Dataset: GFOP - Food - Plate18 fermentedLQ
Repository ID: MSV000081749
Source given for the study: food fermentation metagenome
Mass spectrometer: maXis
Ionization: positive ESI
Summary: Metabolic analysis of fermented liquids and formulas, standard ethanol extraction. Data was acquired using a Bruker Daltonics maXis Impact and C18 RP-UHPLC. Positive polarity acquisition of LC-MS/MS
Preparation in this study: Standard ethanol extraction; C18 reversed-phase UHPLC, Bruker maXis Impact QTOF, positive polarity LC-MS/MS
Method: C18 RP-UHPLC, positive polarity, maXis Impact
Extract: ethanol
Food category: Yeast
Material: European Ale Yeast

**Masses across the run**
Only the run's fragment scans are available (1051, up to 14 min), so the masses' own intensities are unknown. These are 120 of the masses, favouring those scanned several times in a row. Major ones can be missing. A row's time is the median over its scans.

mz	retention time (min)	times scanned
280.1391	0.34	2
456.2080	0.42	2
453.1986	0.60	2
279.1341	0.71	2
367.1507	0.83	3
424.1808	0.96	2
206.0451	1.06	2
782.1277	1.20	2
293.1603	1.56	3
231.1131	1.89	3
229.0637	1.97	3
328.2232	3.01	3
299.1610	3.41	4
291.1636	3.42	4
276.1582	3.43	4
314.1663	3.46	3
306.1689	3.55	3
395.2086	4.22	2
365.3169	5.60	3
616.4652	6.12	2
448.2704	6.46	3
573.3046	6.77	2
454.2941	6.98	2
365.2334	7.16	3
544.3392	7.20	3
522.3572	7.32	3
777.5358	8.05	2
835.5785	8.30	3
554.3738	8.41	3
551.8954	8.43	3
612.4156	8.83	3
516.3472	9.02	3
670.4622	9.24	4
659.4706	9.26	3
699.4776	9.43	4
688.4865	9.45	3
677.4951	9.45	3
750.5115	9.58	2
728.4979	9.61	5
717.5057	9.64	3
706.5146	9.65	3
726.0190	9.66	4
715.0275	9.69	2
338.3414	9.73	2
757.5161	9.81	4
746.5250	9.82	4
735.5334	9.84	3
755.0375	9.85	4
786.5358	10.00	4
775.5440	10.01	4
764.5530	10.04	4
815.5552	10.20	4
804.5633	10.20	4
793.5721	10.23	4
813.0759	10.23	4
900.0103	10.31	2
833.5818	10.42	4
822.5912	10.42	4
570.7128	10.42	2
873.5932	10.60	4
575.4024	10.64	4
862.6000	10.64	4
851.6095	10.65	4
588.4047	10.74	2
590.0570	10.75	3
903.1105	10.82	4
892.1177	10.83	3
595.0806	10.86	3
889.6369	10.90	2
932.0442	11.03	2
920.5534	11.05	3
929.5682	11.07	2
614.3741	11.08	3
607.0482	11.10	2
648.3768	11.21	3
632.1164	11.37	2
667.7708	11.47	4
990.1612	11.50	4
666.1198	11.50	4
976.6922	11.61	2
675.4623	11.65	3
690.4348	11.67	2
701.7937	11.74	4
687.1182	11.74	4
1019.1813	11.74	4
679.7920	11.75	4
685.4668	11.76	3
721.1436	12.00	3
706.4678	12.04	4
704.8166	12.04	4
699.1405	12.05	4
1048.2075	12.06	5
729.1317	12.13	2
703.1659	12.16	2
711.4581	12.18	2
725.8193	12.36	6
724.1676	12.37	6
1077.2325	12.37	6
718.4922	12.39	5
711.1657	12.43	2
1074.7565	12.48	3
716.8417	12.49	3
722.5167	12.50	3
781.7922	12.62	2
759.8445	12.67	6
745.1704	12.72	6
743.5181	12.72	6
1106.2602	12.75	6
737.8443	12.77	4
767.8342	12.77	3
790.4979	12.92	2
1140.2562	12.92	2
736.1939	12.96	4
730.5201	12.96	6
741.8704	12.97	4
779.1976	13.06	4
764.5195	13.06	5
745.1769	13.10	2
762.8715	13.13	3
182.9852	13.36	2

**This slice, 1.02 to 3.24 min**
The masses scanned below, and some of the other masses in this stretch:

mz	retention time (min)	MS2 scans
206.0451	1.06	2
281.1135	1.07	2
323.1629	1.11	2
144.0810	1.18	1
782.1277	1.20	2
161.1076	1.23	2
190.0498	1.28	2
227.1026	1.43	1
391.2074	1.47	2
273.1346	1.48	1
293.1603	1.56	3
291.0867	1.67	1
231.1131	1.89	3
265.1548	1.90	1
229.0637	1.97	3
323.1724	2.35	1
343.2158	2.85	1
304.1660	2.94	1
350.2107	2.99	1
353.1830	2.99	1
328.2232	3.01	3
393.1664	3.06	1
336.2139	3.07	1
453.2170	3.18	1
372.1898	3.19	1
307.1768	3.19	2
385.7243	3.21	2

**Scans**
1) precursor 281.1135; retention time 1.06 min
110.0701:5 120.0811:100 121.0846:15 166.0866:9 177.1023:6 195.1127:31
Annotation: C13H17N2O5+; most likely C13H16N2O5 as [M+H]+. No structure assigned. (p = 0.95).
Fragment ions: m/z 195.1127 C10H15N2O2+ loss of C3H2O3; m/z 177.1023 C10H13N2O+; m/z 166.0866 C9H12NO2+; m/z 120.0811 C8H10N+
Ranked candidates for C13H16N2O5 [M+H]+: beta-aspartyl-phenylalanine, NC(CC(=O)NC(Cc1ccccc1)C(=O)O)C(=O)O: 19%; Asp-Phe, NC(CC(=O)O)C(=O)NC(Cc1ccccc1)C(=O)O: 6%; not listed: 75%

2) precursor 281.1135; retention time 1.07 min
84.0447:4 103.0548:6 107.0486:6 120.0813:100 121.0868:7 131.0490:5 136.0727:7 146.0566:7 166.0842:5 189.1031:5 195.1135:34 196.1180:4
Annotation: Tentatively beta-aspartyl-phenylalanine, NC(CC(=O)NC(Cc1ccccc1)C(=O)O)C(=O)O (C13H16N2O5, [M+H]+). (p = 0.51).
Fragment ions: m/z 195.1135 C10H15N2O2+ loss of C3H2O3; m/z 189.1031 C11H13N2O+ loss of C2H4O4; m/z 131.0490 C9H7O+; m/z 120.0813 C8H10N+; m/z 107.0486 C7H7O+; m/z 103.0548 C8H7+; m/z 84.0447 C4H6NO+
Ranked candidates for C13H16N2O5 [M+H]+: beta-aspartyl-phenylalanine, NC(CC(=O)NC(Cc1ccccc1)C(=O)O)C(=O)O: 51%; Asp-Phe, NC(CC(=O)O)C(=O)NC(Cc1ccccc1)C(=O)O: 6%; not listed: 43%

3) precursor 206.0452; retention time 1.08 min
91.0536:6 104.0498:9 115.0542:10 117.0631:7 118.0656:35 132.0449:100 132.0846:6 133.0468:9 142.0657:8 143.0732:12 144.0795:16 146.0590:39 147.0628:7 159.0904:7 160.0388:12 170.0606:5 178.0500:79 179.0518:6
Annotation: C10H8NO4+; most likely C10H7NO4 as [M+H]+. No structure assigned. (p = 0.98).
Fragment ions: m/z 178.0500 C9H8NO3+ loss of CO; m/z 160.0388 C9H6NO2+ loss of CH2O2; m/z 132.0449 C8H6NO+ loss of C2H2O3; m/z 118.0656 C8H8N+ loss of C2O4; m/z 115.0542 C9H7+ loss of CHNO4; m/z 104.0498 C7H6N+; m/z 91.0536 C7H7+
Ranked candidates for C10H7NO4 [M+H]+: xanthurenic acid, O=C(O)c1cc(O)c2cccc(O)c2n1: 23%; 3-hydroxykynurenic acid, O=C(O)c1[nH]c2ccccc2c(=O)c1O: 3%; not listed: 74%

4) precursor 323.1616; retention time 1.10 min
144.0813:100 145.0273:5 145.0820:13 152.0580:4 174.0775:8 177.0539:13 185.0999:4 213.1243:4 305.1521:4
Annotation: Tentative composition C16H23N2O5+. (p = 0.57).
Fragment ions: m/z 213.1243 C10H17N2O3+; m/z 144.0813 C10H10N+

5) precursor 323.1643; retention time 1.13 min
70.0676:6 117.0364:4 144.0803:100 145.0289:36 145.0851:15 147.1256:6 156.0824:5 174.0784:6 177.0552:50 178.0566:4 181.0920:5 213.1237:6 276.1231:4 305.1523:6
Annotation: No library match. Formula candidates: C13H27N2O5S+ 0.30. Small ions: 144.0803 C10H10N+.

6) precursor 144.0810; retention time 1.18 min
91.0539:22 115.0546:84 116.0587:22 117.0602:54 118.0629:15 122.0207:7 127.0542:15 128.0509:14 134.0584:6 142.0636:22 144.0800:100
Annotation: The ion is C10H10N+. Another ion of the same compound would help confirm this.

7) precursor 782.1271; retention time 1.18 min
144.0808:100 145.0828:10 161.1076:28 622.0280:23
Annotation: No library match. No formula scored well. Small ions: 161.1076 C10H13N2+, 144.0808 C10H10N+.

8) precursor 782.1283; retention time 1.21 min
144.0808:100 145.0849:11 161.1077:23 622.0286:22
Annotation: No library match. No formula scored well. Small ions: 161.1077 C10H13N2+, 144.0808 C10H10N+.

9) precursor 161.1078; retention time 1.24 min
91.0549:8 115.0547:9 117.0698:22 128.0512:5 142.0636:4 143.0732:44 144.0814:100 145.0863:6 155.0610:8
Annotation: [M+H]+ of C10H12N2, probably Tryptamine, NCCc1c[nH]c2ccccc12. (p = 0.83). Likely class: Indoles and derivatives.
Fragment ions: m/z 144.0814 C10H10N+ loss of NH3; m/z 143.0732 C10H9N+•; m/z 117.0698 C9H9+ loss of CH4N2; m/z 115.0547 C9H7+ loss of CH6N2; m/z 91.0549 C7H7+ loss of C3H6N2
Ranked candidates for C10H12N2 [M+H]+: Tryptamine, NCCc1c[nH]c2ccccc12: 83%; not listed: 17%

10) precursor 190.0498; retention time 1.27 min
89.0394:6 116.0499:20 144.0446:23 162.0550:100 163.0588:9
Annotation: [M+H]+, C10H7NO3, c12ccccc1[nH]c(C(=O)O)cc2=O, Kynurenic acid [level 2] The isomer 1-oxo-1,2-dihydroisoquinoline-3-carboxylic acid (O=C(O)c1cc2ccccc2c(=O)[nH]1) fits about as well. Class: Organoheterocyclic compounds / Quinolines and derivatives.
Fragment ions: m/z 162.0550 C9H8NO2+ loss of CO; m/z 144.0446 C9H6NO+ loss of CH2O2; m/z 116.0499 C8H6N+ loss of C2H2O3; m/z 89.0394 C7H5+

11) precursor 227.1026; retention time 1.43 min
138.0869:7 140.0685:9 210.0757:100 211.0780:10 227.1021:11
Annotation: [M+H]+ of C10H14N2O4; a weak lead is Porphobilinogen, NCc1[nH]cc(CCC(=O)O)c1CC(=O)O or something close to it. (p = 0.62).
Fragment ions: m/z 227.1021 precursor; m/z 210.0757 C10H12NO4+ loss of NH3
Ranked candidates for C10H14N2O4 [M+H]+: Porphobilinogen, NCc1[nH]cc(CCC(=O)O)c1CC(=O)O: 44%; not listed: 56%

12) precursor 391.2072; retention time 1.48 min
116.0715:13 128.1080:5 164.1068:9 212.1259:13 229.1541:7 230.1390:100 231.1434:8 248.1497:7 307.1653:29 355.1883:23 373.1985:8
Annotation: C17H31N2O8+; most likely C17H30N2O8 as [M+H]+. No structure assigned. (p = 0.93). Likely class: Carboxylic acids and derivatives.
Fragment ions: m/z 373.1985 C17H29N2O7+ loss of H2O; m/z 355.1883 C17H27N2O6+ loss of 2 H2O; m/z 307.1653 C16H23N2O4+; m/z 248.1497 C11H22NO5+; m/z 230.1390 C11H20NO4+; m/z 229.1541 C11H21N2O3+; m/z 164.1068 C10H14NO+; m/z 128.1080 C7H14NO+; m/z 116.0715 C5H10NO2+
Ranked candidates for C17H30N2O8 [M+H]+: CC(C)CC(NCC(=O)C(O)C(O)C(O)CO)C(=O)N1CCCC1C(=O)O (in silico): 17%; CCC(C)C(NCC(=O)C(O)C(O)C(O)CO)C(=O)N1CCCC1C(=O)O (in silico): 3%; not listed: 80%

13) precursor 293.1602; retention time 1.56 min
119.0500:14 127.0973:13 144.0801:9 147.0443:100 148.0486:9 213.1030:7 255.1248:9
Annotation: C14H21N4O3+; most likely C14H20N4O3 as [M+H]+. No structure assigned. (p = 0.94). Likely class: Cinnamic acids and derivatives.
Fragment ions: m/z 213.1030 C13H13N2O+; m/z 147.0443 C9H7O2+; m/z 144.0801 C10H10N+; m/z 127.0973 C5H11N4+; m/z 119.0500 C8H7O+
Ranked candidates for C14H20N4O3 [M+H]+: N=C(N)NCC(O)CCNC(=O)C=Cc1ccc(O)cc1: 27%; NC(N)=NCCC(O)CNC(=O)C=Cc1ccc(O)cc1: 4%; not listed: 69%

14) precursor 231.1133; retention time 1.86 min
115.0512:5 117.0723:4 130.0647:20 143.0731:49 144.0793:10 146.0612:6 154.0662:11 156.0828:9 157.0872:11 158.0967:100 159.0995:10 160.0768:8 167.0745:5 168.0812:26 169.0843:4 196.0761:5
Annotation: C13H14N2O2, seen as [M+H]+. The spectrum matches Tetrahydroharman-3-carboxylic acid, CC1NC(C(=O)O)Cc2c1[nH]c1ccccc21 (MSI level 2). Belongs to Alkaloids and derivatives > Harmala alkaloids.
Fragment ions: m/z 196.0761 C13H10NO+ loss of H2O + NH3; m/z 168.0812 C12H10N+ loss of CH5NO2; m/z 158.0967 C11H12N+ loss of C2H3NO2; m/z 154.0662 C11H8N+ loss of C2H7NO2; m/z 146.0612 C9H8NO+ loss of C4H7NO; m/z 143.0731 C10H9N+•; m/z 130.0647 C9H8N+ indolylmethyl (quinolinium)

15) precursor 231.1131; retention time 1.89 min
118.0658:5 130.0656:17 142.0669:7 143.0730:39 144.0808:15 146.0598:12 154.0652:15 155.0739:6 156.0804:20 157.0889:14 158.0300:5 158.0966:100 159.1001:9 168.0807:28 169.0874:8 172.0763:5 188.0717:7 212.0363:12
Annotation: Putatively Tetrahydroharman-3-carboxylic acid (C13H14N2O2, [M+H]+): OC(=O)C1Cc2c([nH]c3ccccc23)C(C)N1. Belongs to Harmala alkaloids.
Fragment ions: m/z 188.0717 C11H10NO2+ loss of C2H5N; m/z 168.0807 C12H10N+ loss of CH5NO2; m/z 158.0966 C11H12N+ loss of C2H3NO2; m/z 157.0889 C11H11N+•; m/z 156.0804 C11H10N+ loss of C2H5NO2; m/z 154.0652 C11H8N+ loss of C2H7NO2; m/z 146.0598 C9H8NO+ loss of C4H7NO; m/z 144.0808 C10H10N+ loss of C3H5NO2; m/z 143.0730 C10H9N+•; m/z 130.0656 C9H8N+ indolylmethyl (quinolinium); m/z 118.0658 C8H8N+

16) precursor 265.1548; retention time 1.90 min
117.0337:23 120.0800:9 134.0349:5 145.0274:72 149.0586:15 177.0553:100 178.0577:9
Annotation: Tentative composition C14H21N2O3+. The call may need more than this one scan. (p = 0.68).
Fragment ions: m/z 177.0553 C10H9O3+ loss of C4H12N2; m/z 117.0337 C8H5O+
Ranked candidates for C14H20N2O3 [M+H]+: Feruloylputrescine, COc1cc(C=CC(=O)NCCCCN)ccc1O: 39%; not listed: 61%

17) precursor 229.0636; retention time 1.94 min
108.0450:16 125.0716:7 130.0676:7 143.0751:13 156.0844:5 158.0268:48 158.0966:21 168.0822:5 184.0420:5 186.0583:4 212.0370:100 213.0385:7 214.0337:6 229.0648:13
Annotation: C9H13N2O3S+; most likely C9H12N2O3S as [M+H]+. No structure assigned. (p = 0.90).
Fragment ions: m/z 229.0648 precursor; m/z 212.0370 C9H10NO3S+ loss of NH3; m/z 186.0583 C8H12NO2S+ loss of HNCO; m/z 184.0420 C8H10NO2S+ loss of CH3NO; m/z 158.0268 C6H8NO2S+ loss of C3H5NO; m/z 125.0716 C6H9N2O+; m/z 108.0450 C6H6NO+

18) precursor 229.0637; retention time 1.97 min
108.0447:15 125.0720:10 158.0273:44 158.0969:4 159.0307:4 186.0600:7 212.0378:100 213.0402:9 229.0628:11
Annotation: C9H13N2O3S+; most likely C9H12N2O3S as [M+H]+. No structure assigned. (p = 0.93).
Fragment ions: m/z 229.0628 precursor; m/z 212.0378 C9H10NO3S+ loss of NH3; m/z 158.0273 C6H8NO2S+ loss of C3H5NO; m/z 125.0720 C6H9N2O+; m/z 108.0447 C6H6NO+

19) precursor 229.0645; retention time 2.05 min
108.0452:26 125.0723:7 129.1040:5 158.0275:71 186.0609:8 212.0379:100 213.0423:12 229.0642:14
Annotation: C9H13N2O3S+; most likely C9H12N2O3S as [M+H]+. No structure assigned. (p = 0.93).
Fragment ions: m/z 229.0642 precursor; m/z 212.0379 C9H10NO3S+ loss of NH3; m/z 158.0275 C6H8NO2S+ loss of C3H5NO; m/z 108.0452 C6H6NO+

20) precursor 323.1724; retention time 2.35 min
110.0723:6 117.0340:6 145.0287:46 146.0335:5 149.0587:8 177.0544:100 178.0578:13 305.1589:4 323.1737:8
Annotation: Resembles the [M+H]+ spectrum of Feruloyl agmatine (COc1cc(C=CC(=O)NCCCCN=C(N)N)ccc1O, m/z 307.1765); the precursor differs by +O. 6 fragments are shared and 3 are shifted. That gives C15H22N4O4 ([M+H]+). Most simply an extra oxygen (hydroxylated or oxidized form), position undetermined. The link is tentative.
Fragment ions: m/z 323.1737 precursor; m/z 177.0544 C10H9O3+; m/z 145.0287 C9H5O2+; m/z 117.0340 C8H5O+

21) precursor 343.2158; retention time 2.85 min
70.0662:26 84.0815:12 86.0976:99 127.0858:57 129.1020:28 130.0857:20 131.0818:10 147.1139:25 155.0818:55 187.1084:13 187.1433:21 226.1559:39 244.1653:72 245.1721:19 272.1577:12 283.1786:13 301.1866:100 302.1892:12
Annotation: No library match. No formula scored well. Small ions: 131.0818 C5H11N2O2+, 84.0815 C5H10N+, 70.0662 C4H8N+. Often a marker: 70.0662 (proline immonium); isomers are possible.

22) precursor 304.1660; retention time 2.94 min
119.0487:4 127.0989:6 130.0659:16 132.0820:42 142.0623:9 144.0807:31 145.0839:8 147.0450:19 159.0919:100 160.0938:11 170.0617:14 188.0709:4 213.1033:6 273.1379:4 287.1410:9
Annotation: [M+H]+ of C16H21N3O3; probably tryptophylvaline, CC(C)C(NC(=O)C(N)Cc1c[nH]c2ccccc12)C(=O)O or a near isomer. (p = 0.70). Likely class: Carboxylic acids and derivatives.
Fragment ions: m/z 287.1410 C16H19N2O3+ loss of NH3; m/z 213.1033 C13H13N2O+ loss of C3H9NO2; m/z 188.0709 C11H10NO2+; m/z 159.0919 C10H11N2+; m/z 147.0450 C9H7O2+; m/z 144.0807 C10H10N+; m/z 142.0623 C5H8N3O2+; m/z 132.0820 C9H10N+; m/z 130.0659 C9H8N+; m/z 119.0487 C8H7O+

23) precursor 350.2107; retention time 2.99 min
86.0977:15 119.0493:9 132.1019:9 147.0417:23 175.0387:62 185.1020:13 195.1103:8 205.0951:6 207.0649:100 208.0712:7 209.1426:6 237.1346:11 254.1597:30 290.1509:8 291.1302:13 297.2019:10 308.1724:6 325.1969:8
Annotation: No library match. Formula candidates: C16H33NO5P+ 0.09.

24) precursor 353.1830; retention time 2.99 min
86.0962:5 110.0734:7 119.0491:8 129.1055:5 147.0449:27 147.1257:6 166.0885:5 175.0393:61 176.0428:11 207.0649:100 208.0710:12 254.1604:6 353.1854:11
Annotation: C16H25N4O5+; most likely C16H24N4O5 as [M+H]+. No structure assigned. (p = 0.97). Likely class: Cinnamic acids and derivatives.
Fragment ions: m/z 353.1854 precursor; m/z 207.0649 C11H11O4+; m/z 175.0393 C10H7O3+; m/z 147.0449 C9H7O2+; m/z 119.0491 C8H7O+; m/z 86.0962 C5H12N+
Ranked candidates for C16H24N4O5 [M+H]+: COc1cc(C=CC(=O)NCCC(O)CN=C(N)N)cc(OC)c1O (in silico): 15%; COc1cc(C=CC(=O)NCC(O)CCN=C(N)N)cc(OC)c1O (in silico): 3%; not listed: 82%

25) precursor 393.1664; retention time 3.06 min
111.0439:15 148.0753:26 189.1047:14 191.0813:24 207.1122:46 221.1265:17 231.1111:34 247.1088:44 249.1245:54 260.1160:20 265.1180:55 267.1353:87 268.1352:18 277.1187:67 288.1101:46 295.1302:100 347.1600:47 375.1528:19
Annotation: Tentative composition C19H25N2O7+. (p = 0.54).
Fragment ions: m/z 347.1600 C18H23N2O5+ loss of CH2O2; m/z 295.1302 C14H19N2O5+ loss of C5H6O2; m/z 288.1101 C15H16N2O4+•; m/z 277.1187 C14H17N2O4+; m/z 268.1352 C17H18NO2+; m/z 267.1353 C13H19N2O4+; m/z 265.1180 C13H17N2O4+; m/z 260.1160 C14H16N2O3+•; m/z 249.1245 C13H17N2O3+; m/z 247.1088 C13H15N2O3+; m/z 207.1122 C11H15N2O2+; m/z 191.0813 C10H11N2O2+; m/z 148.0753 C9H10NO+; m/z 111.0439 C6H7O2+

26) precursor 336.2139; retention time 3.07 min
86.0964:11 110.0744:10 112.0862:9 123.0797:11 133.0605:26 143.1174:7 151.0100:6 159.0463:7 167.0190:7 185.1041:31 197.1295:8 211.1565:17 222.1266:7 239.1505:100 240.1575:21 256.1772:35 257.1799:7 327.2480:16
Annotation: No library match. No formula scored well. Small ions: 86.0964 C5H12N+.

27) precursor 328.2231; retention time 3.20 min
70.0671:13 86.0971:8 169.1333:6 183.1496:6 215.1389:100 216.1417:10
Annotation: C16H30N3O4+; most likely C16H29N3O4 as [M+H]+. No structure assigned. (p = 0.99).
Fragment ions: m/z 215.1389 C10H19N2O3+; m/z 183.1496 C10H19N2O+; m/z 169.1333 C9H17N2O+; m/z 86.0971 C5H12N+
Ranked candidates for C16H29N3O4 [M+H]+: Ile-Pro-Val, CCC(C)C(N)C(=O)N1CCCC1C(=O)NC(C(=O)O)C(C)C: 29%; Leu-Pro-Val, CC(C)CC(N)C(=O)N1CCCC1C(=O)NC(C(=O)O)C(C)C: 10%; CCC(C)C(NC(=O)C1CCCN1C(=O)C(N)C(C)C)C(=O)O: 3%; not listed: 58%

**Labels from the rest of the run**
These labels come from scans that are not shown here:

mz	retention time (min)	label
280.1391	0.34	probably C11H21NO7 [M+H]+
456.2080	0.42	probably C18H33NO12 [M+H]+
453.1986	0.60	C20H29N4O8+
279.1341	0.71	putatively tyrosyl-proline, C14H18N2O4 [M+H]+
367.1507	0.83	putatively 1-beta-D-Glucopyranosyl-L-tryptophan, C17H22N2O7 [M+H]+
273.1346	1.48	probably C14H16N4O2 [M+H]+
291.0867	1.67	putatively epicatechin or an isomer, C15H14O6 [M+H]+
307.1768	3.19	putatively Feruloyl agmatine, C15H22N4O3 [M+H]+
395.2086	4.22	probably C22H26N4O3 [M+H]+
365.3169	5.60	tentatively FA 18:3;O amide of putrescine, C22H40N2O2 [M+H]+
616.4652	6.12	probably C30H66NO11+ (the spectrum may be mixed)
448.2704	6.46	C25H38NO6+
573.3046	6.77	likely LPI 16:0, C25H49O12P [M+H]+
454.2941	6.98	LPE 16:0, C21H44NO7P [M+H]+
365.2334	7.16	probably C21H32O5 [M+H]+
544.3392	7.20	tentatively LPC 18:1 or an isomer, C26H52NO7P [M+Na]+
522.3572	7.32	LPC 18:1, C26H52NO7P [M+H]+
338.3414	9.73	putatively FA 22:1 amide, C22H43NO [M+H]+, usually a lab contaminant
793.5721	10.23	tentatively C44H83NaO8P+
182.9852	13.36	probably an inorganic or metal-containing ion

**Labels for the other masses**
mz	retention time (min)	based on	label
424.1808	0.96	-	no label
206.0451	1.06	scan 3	probably C10H7NO4 [M+H]+
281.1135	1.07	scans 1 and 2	tentatively beta-aspartyl-phenylalanine, C13H16N2O5 [M+H]+
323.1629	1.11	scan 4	tentatively C16H23N2O5+
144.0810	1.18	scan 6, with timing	probably [M+H-NH3]+ of the molecule that gives 161.1076 (likely Tryptamine)
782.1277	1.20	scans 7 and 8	no label
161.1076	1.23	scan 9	likely Tryptamine, C10H12N2 [M+H]+
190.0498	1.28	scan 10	putatively Kynurenic acid or an isomer, C10H7NO3 [M+H]+
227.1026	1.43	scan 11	tentatively Porphobilinogen or an isomer, C10H14N2O4 [M+H]+
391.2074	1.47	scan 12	probably C17H30N2O8 [M+H]+
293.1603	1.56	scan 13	probably C14H20N4O3 [M+H]+
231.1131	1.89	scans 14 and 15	putatively Tetrahydroharman-3-carboxylic acid, C13H14N2O2 [M+H]+
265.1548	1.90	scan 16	tentatively C14H21N2O3+
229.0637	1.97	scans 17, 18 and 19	probably C9H12N2O3S [M+H]+
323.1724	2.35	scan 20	probably C15H22N4O4 [M+H]+
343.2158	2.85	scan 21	no label
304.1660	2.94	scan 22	likely tryptophylvaline or an isomer, C16H21N3O3 [M+H]+
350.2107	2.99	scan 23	no label
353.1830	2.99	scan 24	probably C16H24N4O5 [M+H]+
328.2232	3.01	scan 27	probably C16H29N3O4 [M+H]+
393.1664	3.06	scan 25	tentatively C19H25N2O7+
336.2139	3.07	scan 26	no label
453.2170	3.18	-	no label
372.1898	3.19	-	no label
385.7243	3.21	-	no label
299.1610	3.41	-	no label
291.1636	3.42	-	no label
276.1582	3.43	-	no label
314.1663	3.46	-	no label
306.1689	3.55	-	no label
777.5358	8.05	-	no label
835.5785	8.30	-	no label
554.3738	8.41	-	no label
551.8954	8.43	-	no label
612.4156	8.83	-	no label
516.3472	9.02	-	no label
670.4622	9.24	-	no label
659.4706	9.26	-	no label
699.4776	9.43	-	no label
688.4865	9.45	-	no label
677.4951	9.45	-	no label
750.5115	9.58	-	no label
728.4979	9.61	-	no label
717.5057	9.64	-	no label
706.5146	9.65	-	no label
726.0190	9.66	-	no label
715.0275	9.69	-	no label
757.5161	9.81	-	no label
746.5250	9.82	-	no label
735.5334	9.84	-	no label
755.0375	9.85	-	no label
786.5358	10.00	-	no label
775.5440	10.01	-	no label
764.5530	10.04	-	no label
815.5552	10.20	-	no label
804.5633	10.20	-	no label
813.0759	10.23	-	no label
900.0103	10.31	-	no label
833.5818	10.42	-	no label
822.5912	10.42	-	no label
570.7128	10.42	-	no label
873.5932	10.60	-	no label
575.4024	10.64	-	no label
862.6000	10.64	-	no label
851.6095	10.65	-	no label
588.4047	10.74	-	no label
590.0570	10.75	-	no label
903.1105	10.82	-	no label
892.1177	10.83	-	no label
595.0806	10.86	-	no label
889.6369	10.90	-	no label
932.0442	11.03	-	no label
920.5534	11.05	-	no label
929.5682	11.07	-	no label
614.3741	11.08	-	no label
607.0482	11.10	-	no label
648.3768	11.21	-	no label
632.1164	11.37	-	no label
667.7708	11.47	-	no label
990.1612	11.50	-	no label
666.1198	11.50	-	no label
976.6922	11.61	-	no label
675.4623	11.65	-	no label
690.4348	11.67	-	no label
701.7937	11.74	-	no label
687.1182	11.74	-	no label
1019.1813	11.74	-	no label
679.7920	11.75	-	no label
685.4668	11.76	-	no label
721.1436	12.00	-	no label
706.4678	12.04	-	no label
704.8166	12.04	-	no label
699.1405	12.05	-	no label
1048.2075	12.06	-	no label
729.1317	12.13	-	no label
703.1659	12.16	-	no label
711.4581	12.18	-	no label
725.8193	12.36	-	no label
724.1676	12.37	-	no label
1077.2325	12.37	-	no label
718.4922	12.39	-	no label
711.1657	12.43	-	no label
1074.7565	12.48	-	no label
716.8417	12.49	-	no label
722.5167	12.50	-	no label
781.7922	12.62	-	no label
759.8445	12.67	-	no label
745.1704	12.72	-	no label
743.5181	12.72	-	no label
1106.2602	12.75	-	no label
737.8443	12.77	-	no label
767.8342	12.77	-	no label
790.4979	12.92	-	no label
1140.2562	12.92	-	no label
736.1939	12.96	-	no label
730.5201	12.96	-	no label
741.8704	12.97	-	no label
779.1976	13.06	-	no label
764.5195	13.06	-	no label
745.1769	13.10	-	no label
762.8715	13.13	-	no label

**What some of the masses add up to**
- At 1.23 min, 2 masses probably come from one molecule, likely Tryptamine (C10H12N2): 161.1076 [M+H]+ and 144.0810 [M+H-NH3]+.